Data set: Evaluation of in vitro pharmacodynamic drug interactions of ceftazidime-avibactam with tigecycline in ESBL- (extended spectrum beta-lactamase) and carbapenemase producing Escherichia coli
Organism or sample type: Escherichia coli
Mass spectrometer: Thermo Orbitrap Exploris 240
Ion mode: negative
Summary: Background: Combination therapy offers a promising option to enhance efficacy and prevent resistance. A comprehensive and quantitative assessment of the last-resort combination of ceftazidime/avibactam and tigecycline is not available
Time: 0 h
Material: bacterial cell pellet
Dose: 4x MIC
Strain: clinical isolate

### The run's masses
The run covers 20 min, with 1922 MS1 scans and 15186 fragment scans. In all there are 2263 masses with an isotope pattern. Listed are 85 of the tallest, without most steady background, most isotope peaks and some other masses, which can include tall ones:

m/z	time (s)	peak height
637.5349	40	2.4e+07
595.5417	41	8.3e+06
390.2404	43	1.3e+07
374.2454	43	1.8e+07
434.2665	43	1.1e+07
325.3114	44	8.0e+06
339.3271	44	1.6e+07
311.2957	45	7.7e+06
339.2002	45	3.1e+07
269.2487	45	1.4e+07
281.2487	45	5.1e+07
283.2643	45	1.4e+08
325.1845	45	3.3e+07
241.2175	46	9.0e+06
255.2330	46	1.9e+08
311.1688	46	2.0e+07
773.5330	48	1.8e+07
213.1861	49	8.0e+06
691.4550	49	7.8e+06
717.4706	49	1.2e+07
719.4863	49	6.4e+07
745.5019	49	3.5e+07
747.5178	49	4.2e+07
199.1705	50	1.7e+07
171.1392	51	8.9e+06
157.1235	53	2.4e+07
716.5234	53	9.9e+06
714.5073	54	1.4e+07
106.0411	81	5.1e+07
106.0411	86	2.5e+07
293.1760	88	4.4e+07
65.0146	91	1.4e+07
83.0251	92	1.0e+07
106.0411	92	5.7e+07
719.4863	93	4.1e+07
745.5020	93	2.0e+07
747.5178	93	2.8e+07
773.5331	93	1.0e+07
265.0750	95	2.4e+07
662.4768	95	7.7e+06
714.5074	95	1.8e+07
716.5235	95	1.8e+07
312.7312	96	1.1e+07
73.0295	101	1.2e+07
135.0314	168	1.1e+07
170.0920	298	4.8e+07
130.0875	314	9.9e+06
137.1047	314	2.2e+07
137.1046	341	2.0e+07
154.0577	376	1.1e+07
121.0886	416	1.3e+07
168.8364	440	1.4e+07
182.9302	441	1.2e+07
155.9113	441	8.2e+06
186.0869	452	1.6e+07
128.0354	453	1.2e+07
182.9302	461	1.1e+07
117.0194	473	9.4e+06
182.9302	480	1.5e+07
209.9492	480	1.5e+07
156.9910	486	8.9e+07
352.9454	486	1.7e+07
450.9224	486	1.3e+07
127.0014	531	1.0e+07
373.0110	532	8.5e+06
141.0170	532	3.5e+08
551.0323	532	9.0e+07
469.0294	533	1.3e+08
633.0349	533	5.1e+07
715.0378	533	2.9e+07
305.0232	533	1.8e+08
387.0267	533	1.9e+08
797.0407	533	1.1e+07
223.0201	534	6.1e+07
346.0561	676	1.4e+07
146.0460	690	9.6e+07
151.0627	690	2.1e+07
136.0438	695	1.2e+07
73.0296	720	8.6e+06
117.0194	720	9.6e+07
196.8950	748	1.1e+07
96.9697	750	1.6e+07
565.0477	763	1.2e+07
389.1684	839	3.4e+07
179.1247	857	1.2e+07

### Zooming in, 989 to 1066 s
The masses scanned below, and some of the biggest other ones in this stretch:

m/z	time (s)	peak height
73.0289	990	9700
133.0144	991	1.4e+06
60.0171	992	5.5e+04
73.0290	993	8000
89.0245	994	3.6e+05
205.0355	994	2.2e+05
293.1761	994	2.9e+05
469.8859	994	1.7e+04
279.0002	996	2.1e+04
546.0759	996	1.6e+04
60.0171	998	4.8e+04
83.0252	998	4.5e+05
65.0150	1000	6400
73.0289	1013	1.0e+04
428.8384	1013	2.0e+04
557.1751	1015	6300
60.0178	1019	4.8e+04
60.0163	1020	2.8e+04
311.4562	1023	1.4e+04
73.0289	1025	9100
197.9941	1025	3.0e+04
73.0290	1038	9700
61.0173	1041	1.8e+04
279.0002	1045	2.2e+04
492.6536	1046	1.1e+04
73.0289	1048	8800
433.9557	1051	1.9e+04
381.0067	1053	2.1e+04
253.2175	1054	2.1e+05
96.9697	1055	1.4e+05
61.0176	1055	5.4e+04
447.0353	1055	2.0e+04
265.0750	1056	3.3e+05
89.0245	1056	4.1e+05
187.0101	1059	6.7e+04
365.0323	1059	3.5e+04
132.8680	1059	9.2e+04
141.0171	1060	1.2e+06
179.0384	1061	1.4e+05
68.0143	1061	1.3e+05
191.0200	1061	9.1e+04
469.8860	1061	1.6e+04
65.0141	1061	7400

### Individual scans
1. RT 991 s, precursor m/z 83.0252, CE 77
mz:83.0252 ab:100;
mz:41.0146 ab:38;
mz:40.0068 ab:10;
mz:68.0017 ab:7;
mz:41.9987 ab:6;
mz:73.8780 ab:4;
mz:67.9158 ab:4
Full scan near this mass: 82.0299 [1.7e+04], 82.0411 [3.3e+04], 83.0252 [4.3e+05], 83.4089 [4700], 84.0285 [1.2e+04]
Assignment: Likely formula C3H4N2O ([M-H]-, ion C3H3N2O-). Estimated probability 0.97.
Fragment ions:
- 41.9987 CNO- loss of C2H3N
- 68.0017 C2N2O-•
- 83.0252 precursor
Candidates for C3H4N2O [M-H]-, with the chance of each:
- N-cyanoacetamide, CC(=O)NC#N 0.43
- other 0.57

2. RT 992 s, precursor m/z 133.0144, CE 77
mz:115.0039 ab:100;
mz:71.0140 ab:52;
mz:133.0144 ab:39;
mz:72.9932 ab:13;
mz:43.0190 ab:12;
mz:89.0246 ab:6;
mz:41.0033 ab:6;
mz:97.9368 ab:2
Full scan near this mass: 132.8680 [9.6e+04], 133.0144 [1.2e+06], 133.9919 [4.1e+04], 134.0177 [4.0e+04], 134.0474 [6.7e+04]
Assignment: C4H6O5, seen as [M-H]-. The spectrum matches Malic acid, O=C(O)CC(O)C(=O)O (MSI level 2).
Fragment ions:
- 41.0033 C2HO- loss of C2H4O4
- 43.0190 C2H3O- loss of C2H2O4
- 71.0140 C3H3O2- loss of CH2O3
- 72.9932 C2HO3- loss of C2H4O2
- 89.0246 C3H5O3- loss of CO2
- 115.0039 C4H3O4- loss of H2O
- 133.0144 precursor

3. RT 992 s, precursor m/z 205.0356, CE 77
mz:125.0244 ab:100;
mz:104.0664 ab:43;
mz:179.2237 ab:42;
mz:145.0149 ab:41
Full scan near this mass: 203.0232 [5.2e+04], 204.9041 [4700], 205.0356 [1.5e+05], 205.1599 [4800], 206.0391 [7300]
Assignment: Composition C7H9O7-; not identified further. Estimated probability 1.00.
Fragment ions:
- 125.0244 C6H5O3- loss of CH4O4
- 145.0149 C5H5O5- loss of C2H4O2

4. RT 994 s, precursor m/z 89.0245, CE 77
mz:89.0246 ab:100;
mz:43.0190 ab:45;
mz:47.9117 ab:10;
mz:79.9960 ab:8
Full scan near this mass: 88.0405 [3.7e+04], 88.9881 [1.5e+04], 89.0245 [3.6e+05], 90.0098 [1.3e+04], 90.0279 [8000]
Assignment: Composition C3H5O3-; not identified further. Estimated probability 1.00.
Fragment ions:
- 43.0190 C2H3O- loss of CH2O2
- 89.0246 precursor

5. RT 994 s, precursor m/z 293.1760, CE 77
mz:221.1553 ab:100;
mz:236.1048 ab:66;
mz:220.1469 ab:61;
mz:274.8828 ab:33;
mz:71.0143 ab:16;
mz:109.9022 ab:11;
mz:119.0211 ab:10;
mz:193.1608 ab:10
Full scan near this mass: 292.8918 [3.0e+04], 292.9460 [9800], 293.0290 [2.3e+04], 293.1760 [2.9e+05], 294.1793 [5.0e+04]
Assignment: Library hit: 6-Gingerol; C17H26O4; [M-H]-; CCCCCC(O)CC(=O)CCc1ccc(O)c(OC)c1.
Fragment ions:
- 71.0143 C3H3O2-
- 193.1608 C13H21O-
- 220.1469 C14H20O2-•
- 221.1553 C14H21O2- loss of C3H4O2
- 236.1048 C13H16O4-•

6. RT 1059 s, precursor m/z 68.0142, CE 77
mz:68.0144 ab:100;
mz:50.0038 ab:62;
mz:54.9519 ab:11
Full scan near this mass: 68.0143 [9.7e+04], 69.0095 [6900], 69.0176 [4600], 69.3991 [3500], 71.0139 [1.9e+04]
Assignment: Likely formula C3H3NO ([M-H]-, ion C3H2NO-). Estimated probability 0.90.
Fragment ions:
- 50.0038 C3N- loss of H2O
- 68.0144 precursor

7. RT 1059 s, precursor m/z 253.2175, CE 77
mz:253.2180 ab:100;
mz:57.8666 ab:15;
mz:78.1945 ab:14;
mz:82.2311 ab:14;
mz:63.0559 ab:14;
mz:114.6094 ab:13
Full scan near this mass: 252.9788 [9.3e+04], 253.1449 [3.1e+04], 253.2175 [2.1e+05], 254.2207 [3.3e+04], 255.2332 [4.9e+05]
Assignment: Composition C16H29O2-; not identified further. This scan alone may not settle the call.

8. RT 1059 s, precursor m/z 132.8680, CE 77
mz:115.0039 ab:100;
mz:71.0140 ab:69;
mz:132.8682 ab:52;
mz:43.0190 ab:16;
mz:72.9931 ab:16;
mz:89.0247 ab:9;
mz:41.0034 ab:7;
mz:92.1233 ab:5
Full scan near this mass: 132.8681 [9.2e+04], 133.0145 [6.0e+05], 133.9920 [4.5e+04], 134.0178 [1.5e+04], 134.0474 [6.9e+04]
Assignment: Unassigned. The spectrum may be mixed.

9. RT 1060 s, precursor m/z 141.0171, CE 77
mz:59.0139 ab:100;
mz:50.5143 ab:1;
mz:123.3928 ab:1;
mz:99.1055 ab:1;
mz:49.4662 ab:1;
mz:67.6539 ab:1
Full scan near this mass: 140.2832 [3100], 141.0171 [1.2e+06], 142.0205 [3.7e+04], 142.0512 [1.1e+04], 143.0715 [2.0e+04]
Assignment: Ion formula probably C4H6NaO4-. Another ion of the same compound would help confirm this. Estimated probability 0.75.
Fragment ions:
- 59.0139 C2H3O2- loss of C2H3NaO2

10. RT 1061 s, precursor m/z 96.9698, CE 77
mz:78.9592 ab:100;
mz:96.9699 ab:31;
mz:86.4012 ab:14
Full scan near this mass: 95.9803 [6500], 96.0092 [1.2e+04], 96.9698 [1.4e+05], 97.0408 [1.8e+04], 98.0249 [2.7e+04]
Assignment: Ion formula probably CH2ClO3-. This scan alone may not settle the call. Estimated probability 0.85.
Fragment ions:
- 78.9592 CClO2- loss of H2O
- 96.9699 precursor
Candidates for CH3ClO3 [M-H]-, with the chance of each:
- chloromethanetriol, OC(O)(O)Cl 0.21
- other 0.79

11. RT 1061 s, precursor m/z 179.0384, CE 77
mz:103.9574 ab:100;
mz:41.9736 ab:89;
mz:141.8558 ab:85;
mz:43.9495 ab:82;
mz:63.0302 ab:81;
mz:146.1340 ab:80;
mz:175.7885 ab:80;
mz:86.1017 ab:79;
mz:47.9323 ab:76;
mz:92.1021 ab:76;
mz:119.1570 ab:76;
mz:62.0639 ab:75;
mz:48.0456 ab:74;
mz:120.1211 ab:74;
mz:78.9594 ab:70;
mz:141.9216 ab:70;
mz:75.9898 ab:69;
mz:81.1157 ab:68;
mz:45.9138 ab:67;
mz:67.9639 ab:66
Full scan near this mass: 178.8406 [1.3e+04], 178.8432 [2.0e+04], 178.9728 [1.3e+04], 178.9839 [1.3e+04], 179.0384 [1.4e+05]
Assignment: Ion formula probably C6H11O4S-. This scan alone may not settle the call. Some main peaks are unassigned, so the spectrum may be mixed.

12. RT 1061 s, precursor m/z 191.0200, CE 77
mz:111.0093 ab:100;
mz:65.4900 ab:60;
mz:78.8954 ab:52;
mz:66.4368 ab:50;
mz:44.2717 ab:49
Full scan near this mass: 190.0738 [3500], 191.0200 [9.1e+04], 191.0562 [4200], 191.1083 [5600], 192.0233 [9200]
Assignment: Composition C6H7O7-; not identified further. This scan alone may not settle the call. Some main peaks are unassigned, so the spectrum may be mixed.

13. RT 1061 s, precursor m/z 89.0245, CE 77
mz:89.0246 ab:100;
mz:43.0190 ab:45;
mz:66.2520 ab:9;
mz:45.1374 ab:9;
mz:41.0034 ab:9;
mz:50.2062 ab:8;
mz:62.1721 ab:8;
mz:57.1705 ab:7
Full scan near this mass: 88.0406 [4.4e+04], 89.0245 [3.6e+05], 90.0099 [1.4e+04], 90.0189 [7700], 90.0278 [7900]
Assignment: Composition C3H5O3-; not identified further. Estimated probability 1.00.
Fragment ions:
- 41.0034 C2HO- loss of CH4O2
- 43.0190 C2H3O- loss of CH2O2
- 89.0246 precursor

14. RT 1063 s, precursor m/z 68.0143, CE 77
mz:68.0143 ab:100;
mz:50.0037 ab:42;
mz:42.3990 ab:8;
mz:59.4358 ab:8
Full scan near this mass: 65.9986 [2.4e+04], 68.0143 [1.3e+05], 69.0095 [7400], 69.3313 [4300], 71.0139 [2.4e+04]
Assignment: Likely formula C3H3NO ([M-H]-, ion C3H2NO-). This scan alone may not settle the call. Estimated probability 0.85.
Fragment ions:
- 50.0037 C3N- loss of H2O
- 68.0143 precursor

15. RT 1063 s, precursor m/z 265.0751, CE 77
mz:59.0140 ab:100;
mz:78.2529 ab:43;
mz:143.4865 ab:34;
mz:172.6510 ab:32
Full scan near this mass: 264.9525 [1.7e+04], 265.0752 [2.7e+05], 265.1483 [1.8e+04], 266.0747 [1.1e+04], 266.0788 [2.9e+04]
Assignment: Ion formula probably C10H17O6S-. This scan alone may not settle the call. Some main peaks are unassigned, so the spectrum may be mixed.

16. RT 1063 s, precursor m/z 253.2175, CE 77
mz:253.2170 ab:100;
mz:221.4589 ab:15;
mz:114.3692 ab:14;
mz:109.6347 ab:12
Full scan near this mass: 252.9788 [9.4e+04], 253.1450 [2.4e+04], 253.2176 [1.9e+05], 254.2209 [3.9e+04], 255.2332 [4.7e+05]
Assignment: Composition C16H29O2-; not identified further. This scan alone may not settle the call.

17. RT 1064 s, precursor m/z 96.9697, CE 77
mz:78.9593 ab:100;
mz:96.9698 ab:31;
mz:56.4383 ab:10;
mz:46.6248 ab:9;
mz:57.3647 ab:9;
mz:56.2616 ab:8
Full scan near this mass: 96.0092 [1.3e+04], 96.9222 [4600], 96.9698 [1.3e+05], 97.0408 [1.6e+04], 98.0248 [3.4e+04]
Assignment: Ion formula probably CH2ClO3-. This scan alone may not settle the call. Estimated probability 0.88.
Fragment ions:
- 78.9593 CClO2- loss of H2O
- 96.9698 precursor
Candidates for CH3ClO3 [M-H]-, with the chance of each:
- chloromethanetriol, OC(O)(O)Cl 0.30
- other 0.70

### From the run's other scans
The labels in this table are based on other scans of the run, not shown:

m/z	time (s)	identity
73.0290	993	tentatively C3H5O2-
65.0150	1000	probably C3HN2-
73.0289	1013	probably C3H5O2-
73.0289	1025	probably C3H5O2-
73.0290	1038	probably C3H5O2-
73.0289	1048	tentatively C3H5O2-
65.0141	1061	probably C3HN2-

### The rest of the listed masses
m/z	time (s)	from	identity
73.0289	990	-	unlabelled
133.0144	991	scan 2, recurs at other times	putatively Malic acid, C4H6O5 [M-H]- (perhaps background, or a peak's tail)
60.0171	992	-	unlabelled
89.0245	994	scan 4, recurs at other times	C3H5O3- (perhaps background, or a peak's tail)
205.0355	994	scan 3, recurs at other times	C7H9O7- (perhaps background, or a peak's tail)
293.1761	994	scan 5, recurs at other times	putatively 6-Gingerol, C17H26O4 [M-H]- (perhaps background, or a peak's tail)
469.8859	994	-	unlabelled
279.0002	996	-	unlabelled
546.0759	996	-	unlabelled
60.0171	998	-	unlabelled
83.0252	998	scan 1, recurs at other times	probably C3H4N2O [M-H]- (perhaps background, or a peak's tail)
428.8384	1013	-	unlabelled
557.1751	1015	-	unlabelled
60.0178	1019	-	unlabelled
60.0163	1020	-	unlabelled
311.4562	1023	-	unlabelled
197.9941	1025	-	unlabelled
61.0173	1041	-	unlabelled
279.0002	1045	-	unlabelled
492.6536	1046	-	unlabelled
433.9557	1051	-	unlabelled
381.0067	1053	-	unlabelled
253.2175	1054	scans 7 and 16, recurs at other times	probably C16H29O2- (perhaps background, or a peak's tail)
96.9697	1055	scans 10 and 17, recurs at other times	tentatively CH2ClO3- (perhaps background, or a peak's tail)
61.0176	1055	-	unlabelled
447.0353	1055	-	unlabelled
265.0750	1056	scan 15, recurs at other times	tentatively C10H17O6S- (the spectrum may be mixed) (perhaps background, or a peak's tail)
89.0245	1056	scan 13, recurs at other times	C3H5O3- (perhaps background, or a peak's tail)
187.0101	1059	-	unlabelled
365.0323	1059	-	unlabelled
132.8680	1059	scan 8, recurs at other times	unlabelled (perhaps background, or a peak's tail)
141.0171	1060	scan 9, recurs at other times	tentatively C4H6NaO4- (perhaps background, or a peak's tail)
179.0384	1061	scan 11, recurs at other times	tentatively C6H11O4S- (the spectrum may be mixed) (perhaps background, or a peak's tail)
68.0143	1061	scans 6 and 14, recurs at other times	probably C3H3NO [M-H]- (perhaps background, or a peak's tail)
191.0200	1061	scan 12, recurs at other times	probably C6H7O7- (the spectrum may be mixed) (perhaps background, or a peak's tail)
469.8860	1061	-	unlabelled